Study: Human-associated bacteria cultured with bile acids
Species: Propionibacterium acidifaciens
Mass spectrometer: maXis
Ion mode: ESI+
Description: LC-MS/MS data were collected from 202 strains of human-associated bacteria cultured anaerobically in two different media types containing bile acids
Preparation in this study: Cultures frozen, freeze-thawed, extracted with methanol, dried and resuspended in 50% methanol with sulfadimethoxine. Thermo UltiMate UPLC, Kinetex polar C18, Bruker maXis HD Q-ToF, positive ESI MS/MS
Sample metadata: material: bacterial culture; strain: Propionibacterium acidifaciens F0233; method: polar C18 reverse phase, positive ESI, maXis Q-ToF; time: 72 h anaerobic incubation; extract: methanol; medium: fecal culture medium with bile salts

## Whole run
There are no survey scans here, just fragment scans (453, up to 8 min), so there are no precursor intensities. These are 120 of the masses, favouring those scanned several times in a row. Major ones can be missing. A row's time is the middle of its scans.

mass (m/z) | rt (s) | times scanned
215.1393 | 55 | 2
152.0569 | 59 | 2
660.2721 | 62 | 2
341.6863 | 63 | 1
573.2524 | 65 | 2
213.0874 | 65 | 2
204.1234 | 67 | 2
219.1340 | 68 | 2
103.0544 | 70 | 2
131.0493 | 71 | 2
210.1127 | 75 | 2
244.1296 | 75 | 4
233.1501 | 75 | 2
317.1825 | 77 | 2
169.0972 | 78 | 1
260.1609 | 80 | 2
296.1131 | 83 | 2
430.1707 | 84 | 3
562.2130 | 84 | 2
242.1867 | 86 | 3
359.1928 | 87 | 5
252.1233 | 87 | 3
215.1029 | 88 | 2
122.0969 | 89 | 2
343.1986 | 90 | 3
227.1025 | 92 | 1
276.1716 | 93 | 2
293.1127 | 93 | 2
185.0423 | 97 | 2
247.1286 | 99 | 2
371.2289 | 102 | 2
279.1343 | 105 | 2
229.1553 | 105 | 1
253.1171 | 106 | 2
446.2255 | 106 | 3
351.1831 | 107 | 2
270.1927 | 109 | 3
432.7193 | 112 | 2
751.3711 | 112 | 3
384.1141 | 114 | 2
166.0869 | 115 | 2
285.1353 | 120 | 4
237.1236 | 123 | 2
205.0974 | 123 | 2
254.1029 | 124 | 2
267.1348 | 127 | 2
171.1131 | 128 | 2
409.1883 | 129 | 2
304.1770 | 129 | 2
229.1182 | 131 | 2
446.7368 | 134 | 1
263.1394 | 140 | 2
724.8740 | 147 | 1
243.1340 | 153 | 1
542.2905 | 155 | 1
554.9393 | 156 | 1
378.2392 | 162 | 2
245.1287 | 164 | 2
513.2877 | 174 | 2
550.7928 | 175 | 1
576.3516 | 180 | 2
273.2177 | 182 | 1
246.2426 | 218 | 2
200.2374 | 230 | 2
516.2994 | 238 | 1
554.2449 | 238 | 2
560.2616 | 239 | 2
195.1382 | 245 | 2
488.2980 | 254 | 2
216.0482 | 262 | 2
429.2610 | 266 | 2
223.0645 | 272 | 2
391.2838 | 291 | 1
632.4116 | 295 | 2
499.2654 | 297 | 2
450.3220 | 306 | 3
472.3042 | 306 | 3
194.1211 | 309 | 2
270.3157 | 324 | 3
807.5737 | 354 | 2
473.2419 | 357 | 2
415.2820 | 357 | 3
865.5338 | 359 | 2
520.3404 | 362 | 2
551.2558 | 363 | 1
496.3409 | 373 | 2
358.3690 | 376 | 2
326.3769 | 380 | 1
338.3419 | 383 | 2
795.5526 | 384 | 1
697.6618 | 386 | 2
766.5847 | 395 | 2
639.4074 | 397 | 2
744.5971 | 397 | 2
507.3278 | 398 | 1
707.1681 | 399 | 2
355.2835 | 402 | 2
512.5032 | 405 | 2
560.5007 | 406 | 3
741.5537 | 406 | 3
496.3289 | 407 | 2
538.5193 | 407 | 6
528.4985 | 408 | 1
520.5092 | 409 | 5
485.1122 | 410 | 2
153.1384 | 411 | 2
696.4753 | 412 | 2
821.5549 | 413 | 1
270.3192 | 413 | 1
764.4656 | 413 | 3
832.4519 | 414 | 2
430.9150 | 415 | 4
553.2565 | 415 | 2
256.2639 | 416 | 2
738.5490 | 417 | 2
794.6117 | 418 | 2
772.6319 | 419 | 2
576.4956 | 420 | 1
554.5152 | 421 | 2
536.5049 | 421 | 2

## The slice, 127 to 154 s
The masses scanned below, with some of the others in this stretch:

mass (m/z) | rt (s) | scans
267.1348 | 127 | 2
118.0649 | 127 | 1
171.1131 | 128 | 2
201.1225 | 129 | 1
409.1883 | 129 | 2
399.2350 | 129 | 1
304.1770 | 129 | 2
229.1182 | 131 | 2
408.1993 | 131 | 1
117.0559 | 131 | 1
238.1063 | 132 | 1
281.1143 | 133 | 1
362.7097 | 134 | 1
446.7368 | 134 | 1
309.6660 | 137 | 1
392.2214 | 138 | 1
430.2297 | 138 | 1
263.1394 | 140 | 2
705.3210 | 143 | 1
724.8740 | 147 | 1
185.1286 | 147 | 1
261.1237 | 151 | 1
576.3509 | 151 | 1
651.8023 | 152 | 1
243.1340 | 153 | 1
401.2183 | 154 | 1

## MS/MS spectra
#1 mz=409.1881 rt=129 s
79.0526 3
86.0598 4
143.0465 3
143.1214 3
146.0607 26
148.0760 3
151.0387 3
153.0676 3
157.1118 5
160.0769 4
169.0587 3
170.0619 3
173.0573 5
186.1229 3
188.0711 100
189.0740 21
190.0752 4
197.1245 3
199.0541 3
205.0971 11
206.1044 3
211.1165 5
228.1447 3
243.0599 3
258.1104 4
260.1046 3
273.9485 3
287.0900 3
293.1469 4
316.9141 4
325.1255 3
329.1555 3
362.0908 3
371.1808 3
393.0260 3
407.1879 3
Ion C22H25N4O4+, likely [M+H]+ of C22H24N4O4; structure open. Confidence 0.89.
Annotated peaks: 86.0598: C4H8NO+ | 146.0607: C9H8NO+ | 188.0711: C11H10NO2+ | 205.0971: C11H13N2O2+

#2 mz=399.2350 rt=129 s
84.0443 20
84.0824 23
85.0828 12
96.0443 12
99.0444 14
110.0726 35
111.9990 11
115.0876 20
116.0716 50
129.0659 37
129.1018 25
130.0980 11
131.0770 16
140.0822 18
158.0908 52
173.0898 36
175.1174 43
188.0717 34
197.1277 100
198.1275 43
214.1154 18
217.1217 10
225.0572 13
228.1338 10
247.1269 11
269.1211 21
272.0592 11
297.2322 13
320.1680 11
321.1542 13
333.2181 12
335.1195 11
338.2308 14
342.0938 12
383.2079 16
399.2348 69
[M+H]+ of C17H30N6O5; a weak lead is Pyroglutamylisoleucylarginine, CCC(C)C(NC(=O)C1CCC(=O)N1)C(=O)NC(CCCN=C(N)N)C(=O)O or something close to it. Confidence 0.56.
Annotated peaks: 84.0443: C4H6NO+ | 96.0443: C5H6NO+ | 99.0444: C5H7O2+ | 116.0716: C5H10NO2+ | 129.0659: C5H9N2O2+ | 129.1018: C6H13N2O+ | 130.0980: C5H12N3O+ | 140.0822: C6H10N3O+ | 188.0717: C11H10NO2+ | 197.1277: C10H17N2O2+ | 198.1275: C14H16N+ | 228.1338: C10H18N3O3+ (loss of C7H13N3O2) | 321.1542: C15H21N4O4+ | 399.2348: C17H31N6O5+ (precursor)

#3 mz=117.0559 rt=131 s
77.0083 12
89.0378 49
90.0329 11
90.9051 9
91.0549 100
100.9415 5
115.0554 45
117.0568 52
Fragments with one fitting formula: 90.0329 C6H4N+, 89.0378 C7H5+.

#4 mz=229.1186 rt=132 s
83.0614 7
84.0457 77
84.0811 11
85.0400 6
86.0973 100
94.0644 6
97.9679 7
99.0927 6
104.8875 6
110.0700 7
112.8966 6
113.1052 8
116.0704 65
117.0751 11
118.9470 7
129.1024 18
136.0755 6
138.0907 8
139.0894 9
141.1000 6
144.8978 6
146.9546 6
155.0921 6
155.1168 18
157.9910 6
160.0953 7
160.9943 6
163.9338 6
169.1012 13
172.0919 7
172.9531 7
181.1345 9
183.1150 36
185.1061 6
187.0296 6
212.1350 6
Composition C10H17N2O4+; not identified further. Confidence 0.98. Class: Carboxylic acids and derivatives. This scan alone may not settle the call.
Possible structures for C10H16N2O4 [M+H]+ (probability): 3-(3,6-dioxo-5-propan-2-ylpiperazin-2-yl)propanoic acid, CC(C)C1NC(=O)C(CCC(=O)O)NC1=O (0.17) | Pyroglutamylvaline, CC(C)C(NC(=O)C1CCC(=O)N1)C(=O)O (0.12) | none of these (0.71)
Annotated peaks: 83.0614: C4H7N2+ (loss of C6H10O4) | 84.0811: C5H10N+ (loss of C5H7NO4) | 85.0400: C3H5N2O+ (loss of C7H12O3) | 86.0973: C5H12N+ (loss of C5H5NO4) | 94.0644: C6H8N+ (loss of C4H9NO4) | 116.0704: C5H10NO2+ (loss of C5H7NO2) | 129.1024: C6H13N2O+ (loss of C4H4O3) | 136.0755: C8H10NO+ (loss of C2H7NO3) | 138.0907: C8H12NO+ (loss of C2H5NO3)

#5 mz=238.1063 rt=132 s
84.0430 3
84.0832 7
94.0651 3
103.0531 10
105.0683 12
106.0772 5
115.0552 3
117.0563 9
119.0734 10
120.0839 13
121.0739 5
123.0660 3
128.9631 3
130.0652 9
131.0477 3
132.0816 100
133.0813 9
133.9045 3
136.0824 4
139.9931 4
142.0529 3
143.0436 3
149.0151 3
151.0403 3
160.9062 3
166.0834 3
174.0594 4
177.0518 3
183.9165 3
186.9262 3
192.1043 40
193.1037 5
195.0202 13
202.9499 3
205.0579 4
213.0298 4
Ion C12H16NO4+, likely [M+H]+ of C12H15NO4; structure open. Confidence 0.90. Class: Carboxylic acids and derivatives. This scan alone may not settle the call.
Possible structures for C12H15NO4 [M+H]+ (probability): 2-[(2-methoxyacetyl)amino]-3-phenylpropanoic acid, COCC(=O)NC(Cc1ccccc1)C(=O)O (0.12) | N-lactoyl-phenylalanine, CC(O)C(=O)NC(Cc1ccccc1)C(=O)O (0.05) | none of these (0.83)
Annotated peaks: 119.0734: C8H9N+• | 130.0652: C9H8N+ (loss of C3H8O4) | 132.0816: C9H10N+ (loss of C3H6O4)

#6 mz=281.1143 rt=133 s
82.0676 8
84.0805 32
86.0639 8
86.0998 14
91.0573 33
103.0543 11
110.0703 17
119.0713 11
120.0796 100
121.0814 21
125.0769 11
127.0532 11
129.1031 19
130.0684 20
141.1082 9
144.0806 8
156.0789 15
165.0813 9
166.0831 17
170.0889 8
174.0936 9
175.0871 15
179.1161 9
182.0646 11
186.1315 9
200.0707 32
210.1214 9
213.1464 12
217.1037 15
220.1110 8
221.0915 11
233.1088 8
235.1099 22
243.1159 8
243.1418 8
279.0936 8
Ion formula probably C13H17N2O5+.

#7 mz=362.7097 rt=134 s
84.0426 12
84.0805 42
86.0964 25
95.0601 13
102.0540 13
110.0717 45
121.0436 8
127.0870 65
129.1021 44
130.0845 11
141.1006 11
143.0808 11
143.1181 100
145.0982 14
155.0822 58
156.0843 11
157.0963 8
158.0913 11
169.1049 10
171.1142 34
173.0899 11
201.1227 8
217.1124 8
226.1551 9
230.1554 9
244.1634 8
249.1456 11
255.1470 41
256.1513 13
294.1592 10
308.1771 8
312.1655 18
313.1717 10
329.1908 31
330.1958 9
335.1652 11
Fragments with one fitting formula: 143.1181 C7H15N2O+, 143.0808 C6H11N2O2+, 127.0870 C6H11N2O+, 102.0540 C4H8NO2+, 95.0601 C5H7N2+, 86.0964 C5H12N+, 84.0805 C5H10N+. Often a marker: 86.0964 (leucine or isoleucine immonium), 84.0805 (lysine or pipecolate immonium); isomers are possible.

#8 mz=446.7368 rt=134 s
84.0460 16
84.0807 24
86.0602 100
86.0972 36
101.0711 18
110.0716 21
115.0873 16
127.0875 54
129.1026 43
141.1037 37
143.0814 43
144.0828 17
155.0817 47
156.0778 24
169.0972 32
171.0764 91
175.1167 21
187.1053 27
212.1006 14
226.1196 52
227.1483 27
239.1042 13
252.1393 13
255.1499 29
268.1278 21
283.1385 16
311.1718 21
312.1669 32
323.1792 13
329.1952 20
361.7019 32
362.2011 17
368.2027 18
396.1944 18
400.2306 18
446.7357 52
Fragments with one fitting formula: 171.0764 C7H11N2O3+, 143.0814 C6H11N2O2+, 129.1026 C6H13N2O+, 127.0875 C6H11N2O+, 115.0873 C5H11N2O+, 101.0711 C4H9N2O+, 86.0972 C5H12N+, 86.0602 C4H8NO+, 84.0807 C5H10N+. Often a marker: 86.0972 (leucine or isoleucine immonium), 84.0807 (lysine or pipecolate immonium); isomers are possible.

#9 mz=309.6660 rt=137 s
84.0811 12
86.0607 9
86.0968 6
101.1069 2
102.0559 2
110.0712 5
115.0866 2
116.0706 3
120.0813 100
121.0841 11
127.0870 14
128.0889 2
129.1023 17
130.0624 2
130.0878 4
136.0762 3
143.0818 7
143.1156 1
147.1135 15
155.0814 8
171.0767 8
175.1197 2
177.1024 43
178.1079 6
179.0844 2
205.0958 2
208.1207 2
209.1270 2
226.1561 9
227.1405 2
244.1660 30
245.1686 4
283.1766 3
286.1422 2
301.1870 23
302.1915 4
Fragments with one fitting formula: 86.0968 C5H12N+, 86.0607 C4H8NO+, 84.0811 C5H10N+.

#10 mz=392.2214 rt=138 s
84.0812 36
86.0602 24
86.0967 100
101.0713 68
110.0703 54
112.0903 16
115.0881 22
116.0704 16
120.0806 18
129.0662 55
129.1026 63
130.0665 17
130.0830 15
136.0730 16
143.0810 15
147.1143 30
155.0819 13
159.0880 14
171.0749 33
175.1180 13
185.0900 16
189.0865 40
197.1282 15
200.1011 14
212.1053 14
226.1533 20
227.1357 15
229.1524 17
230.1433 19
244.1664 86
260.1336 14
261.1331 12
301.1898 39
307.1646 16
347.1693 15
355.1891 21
Fragments with one fitting formula: 143.0810 C6H11N2O2+, 129.1026 C6H13N2O+, 120.0806 C8H10N+, 116.0704 C5H10NO2+, 101.0713 C4H9N2O+, 86.0967 C5H12N+, 86.0602 C4H8NO+, 84.0812 C5H10N+. Often a marker: 120.0806 (phenylalanine immonium), 86.0967 (leucine or isoleucine immonium), 84.0812 (lysine or pipecolate immonium); isomers are possible.

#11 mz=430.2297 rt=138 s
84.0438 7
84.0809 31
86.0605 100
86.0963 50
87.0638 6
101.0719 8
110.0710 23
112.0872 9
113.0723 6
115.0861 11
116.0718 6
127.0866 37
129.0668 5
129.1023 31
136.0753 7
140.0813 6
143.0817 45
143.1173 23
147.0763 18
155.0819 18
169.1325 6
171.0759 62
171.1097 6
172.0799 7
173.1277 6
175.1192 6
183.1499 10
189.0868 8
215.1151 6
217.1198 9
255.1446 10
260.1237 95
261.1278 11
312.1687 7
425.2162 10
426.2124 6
Ion formula probably C18H32N5O7+. Confidence 0.58.
Annotated peaks: 84.0438: C4H6NO+ | 84.0809: C5H10N+ | 86.0605: C4H8NO+ | 86.0963: C5H12N+ | 110.0710: C5H8N3+ | 112.0872: C5H10N3+ | 115.0861: C5H11N2O+ | 127.0866: C6H11N2O+ | 129.0668: C5H9N2O2+ | 129.1023: C6H13N2O+ | 136.0753: C8H10NO+ | 140.0813: C6H10N3O+ | 143.0817: C6H11N2O2+ | 143.1173: C7H15N2O+ | 147.0763: C5H11N2O3+ | 155.0819: C7H11N2O2+ | 171.0759: C7H11N2O3+ | 173.1277: C8H17N2O2+ | 175.1192: C6H15N4O2+ | 183.1499: C10H19N2O+ | 189.0868: C7H13N2O4+ | 260.1237: C10H18N3O5+ (loss of C8H14N2O2)

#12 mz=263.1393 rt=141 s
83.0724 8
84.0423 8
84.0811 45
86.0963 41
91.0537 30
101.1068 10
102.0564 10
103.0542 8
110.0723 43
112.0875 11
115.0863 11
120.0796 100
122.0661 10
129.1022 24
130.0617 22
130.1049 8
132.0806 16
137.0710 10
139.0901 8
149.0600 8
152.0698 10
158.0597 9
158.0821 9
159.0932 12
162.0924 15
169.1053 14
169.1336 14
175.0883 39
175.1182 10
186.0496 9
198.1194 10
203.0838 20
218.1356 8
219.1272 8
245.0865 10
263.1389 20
Ion formula probably C14H19N2O3+. Confidence 0.54.
Annotated peaks: 84.0811: C5H10N+ (loss of C9H9NO3) | 86.0963: C5H12N+ (loss of C9H7NO3) | 91.0537: C7H7+ (loss of C7H12N2O3) | 101.1068: C5H13N2+ (loss of C9H6O3) | 103.0542: C8H7+ (loss of C6H12N2O3) | 115.0863: C5H11N2O+ (loss of C9H8O2) | 129.1022: C6H13N2O+ (loss of C8H6O2) | 132.0806: C9H10N+ (loss of C5H9NO3) | 137.0710: C7H9N2O+ (loss of C7H10O2) | 149.0600: C9H9O2+ (loss of C5H10N2O) | 152.0698: C8H10NO2+ (loss of C6H9NO) | 158.0597: C10H8NO+ (loss of C4H11NO2) | 158.0821: C7H12NO3+ (loss of C7H7N) | 263.1389: C14H19N2O3+ (precursor)

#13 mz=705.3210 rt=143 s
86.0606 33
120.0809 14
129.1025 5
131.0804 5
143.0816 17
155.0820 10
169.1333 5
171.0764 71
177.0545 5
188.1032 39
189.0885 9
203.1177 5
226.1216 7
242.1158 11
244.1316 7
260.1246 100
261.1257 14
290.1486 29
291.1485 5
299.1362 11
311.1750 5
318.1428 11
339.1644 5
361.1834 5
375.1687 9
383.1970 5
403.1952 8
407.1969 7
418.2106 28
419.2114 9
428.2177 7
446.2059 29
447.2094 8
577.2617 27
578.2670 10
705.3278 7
Ion C31H45N8O11+, likely [M+H]+ of C31H44N8O11; structure open. Confidence 0.88.
Annotated peaks: 86.0606: C4H8NO+ | 120.0809: C8H10N+ | 129.1025: C6H13N2O+ | 143.0816: C6H11N2O2+ | 155.0820: C7H11N2O2+ | 169.1333: C9H17N2O+ | 171.0764: C7H11N2O3+ | 177.0545: C10H9O3+ | 188.1032: C7H14N3O3+ | 189.0885: C8H9N6+ | 203.1177: C12H15N2O+ | 242.1158: C11H12N7+ | 291.1485: C19H19N2O+ | 311.1750: C19H23N2O2+ | 428.2177: C23H30N3O5+ | 705.3278: C31H45N8O11+ (precursor)

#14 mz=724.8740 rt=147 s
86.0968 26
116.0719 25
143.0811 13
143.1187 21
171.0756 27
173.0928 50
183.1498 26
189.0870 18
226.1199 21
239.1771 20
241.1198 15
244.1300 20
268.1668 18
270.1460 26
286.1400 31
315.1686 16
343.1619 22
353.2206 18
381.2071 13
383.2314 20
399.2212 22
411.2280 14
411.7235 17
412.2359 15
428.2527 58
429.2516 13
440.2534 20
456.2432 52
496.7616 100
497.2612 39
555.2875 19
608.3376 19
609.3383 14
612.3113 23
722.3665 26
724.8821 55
Fragments with one fitting formula: 171.0756 C7H11N2O3+, 143.1187 C7H15N2O+, 143.0811 C6H11N2O2+, 86.0968 C5H12N+. Often a marker: 86.0968 (leucine or isoleucine immonium); isomers are possible.

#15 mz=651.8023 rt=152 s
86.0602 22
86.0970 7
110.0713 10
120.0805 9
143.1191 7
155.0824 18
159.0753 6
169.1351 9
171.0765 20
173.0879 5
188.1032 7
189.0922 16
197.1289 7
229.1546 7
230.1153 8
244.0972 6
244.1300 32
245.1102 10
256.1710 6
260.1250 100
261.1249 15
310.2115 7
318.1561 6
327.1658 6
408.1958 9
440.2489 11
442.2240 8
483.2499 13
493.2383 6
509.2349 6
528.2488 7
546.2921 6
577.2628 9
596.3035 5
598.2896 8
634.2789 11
Fragments with one fitting formula: 120.0805 C8H10N+, 86.0970 C5H12N+, 86.0602 C4H8NO+.

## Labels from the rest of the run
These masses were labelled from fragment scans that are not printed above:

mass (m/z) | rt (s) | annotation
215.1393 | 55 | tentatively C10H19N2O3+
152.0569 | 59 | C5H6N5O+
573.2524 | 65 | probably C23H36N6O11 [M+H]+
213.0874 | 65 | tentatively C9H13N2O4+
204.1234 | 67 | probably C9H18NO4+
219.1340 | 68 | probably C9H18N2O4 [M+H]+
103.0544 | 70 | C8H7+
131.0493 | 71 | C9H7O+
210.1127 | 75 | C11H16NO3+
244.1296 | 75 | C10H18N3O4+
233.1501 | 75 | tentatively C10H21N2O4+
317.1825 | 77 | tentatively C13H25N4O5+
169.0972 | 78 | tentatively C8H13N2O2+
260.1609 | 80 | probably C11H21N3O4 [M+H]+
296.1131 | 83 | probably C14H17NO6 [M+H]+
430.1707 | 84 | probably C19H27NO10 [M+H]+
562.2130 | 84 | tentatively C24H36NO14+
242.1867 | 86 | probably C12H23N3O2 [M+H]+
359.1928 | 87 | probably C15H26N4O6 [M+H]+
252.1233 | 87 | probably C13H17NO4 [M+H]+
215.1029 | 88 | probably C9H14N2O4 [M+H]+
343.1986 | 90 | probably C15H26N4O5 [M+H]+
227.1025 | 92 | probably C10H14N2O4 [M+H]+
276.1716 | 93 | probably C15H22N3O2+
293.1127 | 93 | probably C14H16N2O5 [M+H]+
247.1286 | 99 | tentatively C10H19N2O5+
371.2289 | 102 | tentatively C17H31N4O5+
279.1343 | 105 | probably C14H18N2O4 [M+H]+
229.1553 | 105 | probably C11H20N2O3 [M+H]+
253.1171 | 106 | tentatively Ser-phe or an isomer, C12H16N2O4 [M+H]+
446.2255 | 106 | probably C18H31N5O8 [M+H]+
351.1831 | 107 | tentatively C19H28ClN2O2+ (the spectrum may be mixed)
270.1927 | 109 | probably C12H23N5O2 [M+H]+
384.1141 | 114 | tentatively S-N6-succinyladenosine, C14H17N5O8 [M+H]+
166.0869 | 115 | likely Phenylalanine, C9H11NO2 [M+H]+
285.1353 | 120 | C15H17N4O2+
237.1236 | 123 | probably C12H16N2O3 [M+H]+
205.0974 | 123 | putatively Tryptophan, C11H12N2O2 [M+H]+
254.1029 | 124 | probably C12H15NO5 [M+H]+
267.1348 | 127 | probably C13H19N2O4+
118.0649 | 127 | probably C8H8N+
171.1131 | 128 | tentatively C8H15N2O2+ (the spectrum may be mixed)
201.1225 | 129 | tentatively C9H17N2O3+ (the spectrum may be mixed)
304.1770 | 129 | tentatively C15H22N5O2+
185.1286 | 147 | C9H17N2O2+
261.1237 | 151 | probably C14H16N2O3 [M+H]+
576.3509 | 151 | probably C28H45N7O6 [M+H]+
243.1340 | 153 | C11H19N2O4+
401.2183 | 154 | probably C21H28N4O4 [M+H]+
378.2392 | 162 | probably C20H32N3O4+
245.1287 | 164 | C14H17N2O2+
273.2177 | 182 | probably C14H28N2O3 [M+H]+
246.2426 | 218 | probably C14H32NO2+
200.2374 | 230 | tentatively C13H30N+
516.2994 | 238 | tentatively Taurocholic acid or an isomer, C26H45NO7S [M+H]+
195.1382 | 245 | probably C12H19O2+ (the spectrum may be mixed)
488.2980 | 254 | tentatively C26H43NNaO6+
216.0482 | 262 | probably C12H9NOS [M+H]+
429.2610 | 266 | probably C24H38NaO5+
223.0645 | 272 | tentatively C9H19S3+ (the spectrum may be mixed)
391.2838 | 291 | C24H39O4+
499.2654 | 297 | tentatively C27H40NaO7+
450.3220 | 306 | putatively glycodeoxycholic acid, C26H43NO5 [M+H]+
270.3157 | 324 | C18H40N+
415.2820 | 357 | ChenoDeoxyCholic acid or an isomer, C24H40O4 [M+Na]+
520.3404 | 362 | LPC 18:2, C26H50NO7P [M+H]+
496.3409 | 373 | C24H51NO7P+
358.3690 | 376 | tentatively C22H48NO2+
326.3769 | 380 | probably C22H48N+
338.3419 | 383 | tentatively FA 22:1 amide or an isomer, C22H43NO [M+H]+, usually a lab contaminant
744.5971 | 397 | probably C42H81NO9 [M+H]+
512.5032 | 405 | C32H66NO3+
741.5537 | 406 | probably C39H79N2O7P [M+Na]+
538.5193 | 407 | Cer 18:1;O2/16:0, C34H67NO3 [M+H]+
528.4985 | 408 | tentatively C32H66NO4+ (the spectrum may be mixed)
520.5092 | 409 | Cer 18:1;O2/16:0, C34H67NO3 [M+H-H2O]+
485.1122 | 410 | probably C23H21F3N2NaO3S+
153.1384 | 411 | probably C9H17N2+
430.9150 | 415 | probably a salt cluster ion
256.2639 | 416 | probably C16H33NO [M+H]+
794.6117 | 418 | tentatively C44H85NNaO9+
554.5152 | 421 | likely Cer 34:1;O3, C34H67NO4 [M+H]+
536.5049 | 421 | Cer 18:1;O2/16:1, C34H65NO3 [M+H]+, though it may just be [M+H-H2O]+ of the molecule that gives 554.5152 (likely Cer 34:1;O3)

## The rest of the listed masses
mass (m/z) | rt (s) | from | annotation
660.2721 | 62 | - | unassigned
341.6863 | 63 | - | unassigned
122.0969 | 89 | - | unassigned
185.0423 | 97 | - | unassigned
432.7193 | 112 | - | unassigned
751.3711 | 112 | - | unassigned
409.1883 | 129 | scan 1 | probably C22H24N4O4 [M+H]+
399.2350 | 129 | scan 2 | tentatively Pyroglutamylisoleucylarginine or an isomer, C17H30N6O5 [M+H]+
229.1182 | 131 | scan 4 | probably C10H17N2O4+
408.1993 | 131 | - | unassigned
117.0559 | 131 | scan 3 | unassigned
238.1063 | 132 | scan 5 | probably C12H15NO4 [M+H]+
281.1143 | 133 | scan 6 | tentatively C13H17N2O5+
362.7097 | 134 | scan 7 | unassigned
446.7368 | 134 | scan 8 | unassigned
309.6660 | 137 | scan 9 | unassigned
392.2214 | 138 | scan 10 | unassigned
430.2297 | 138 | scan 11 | tentatively C18H32N5O7+
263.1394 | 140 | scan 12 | tentatively C14H19N2O3+
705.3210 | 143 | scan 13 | probably C31H44N8O11 [M+H]+
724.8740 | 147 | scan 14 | unassigned
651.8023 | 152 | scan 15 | unassigned
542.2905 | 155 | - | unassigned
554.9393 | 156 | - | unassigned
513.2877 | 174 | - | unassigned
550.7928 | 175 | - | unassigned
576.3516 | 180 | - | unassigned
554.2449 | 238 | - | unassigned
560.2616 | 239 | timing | probably [M+2Na-H]+ of the molecule that gives 516.2994 (tentatively Taurocholic acid or an isomer)
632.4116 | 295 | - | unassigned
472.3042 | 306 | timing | probably [M+Na]+ of the molecule that gives 450.3220 (putatively glycodeoxycholic acid)
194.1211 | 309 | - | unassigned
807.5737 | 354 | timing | probably [2M+Na]+ of the molecule that gives 415.2820 (ChenoDeoxyCholic acid or an isomer)
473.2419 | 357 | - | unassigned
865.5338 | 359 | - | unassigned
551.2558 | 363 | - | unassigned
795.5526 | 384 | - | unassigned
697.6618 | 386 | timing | probably [2M+Na]+ of the molecule that gives 338.3419 (tentatively FA 22:1 amide or an isomer), usually a lab contaminant
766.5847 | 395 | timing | probably [M+Na]+ of the molecule that gives 744.5971 (C42H81NO9)
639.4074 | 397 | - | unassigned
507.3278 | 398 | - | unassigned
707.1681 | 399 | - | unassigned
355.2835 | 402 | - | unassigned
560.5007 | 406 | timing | probably [M+Na]+ of the molecule that gives 538.5193 (Cer 18:1;O2/16:0)
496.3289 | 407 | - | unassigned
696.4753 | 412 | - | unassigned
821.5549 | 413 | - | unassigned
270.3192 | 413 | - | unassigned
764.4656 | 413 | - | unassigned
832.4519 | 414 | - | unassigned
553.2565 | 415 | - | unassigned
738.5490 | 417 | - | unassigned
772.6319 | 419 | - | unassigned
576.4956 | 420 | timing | probably [M+Na]+ of the molecule that gives 554.5152 (likely Cer 34:1;O3)

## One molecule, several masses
- At 238 s, 2 masses probably come from one molecule, tentatively Taurocholic acid or an isomer (C26H45NO7S): 516.2994 [M+H]+ and 560.2616 [M+2Na-H]+.
- At 306 s, 2 masses probably come from one molecule, putatively glycodeoxycholic acid (C26H43NO5): 450.3220 [M+H]+ and 472.3042 [M+Na]+.
- At 357 s, 2 masses probably come from one molecule, ChenoDeoxyCholic acid or an isomer (C24H40O4): 415.2820 [M+Na]+ and 807.5737 [2M+Na]+.
- At 383 s, 2 masses probably come from one molecule, tentatively FA 22:1 amide or an isomer (C22H43NO), usually a lab contaminant: 338.3419 [M+H]+ and 697.6618 [2M+Na]+.
- At 397 s, 2 masses probably come from one molecule, C42H81NO9: 744.5971 [M+H]+ and 766.5847 [M+Na]+.
- At 407 s, 2 masses probably come from one molecule, Cer 18:1;O2/16:0 (C34H67NO3): 538.5193 [M+H]+ and 560.5007 [M+Na]+.
- At 421 s, 2 masses probably come from one molecule, likely Cer 34:1;O3 (C34H67NO4): 554.5152 [M+H]+ and 576.4956 [M+Na]+.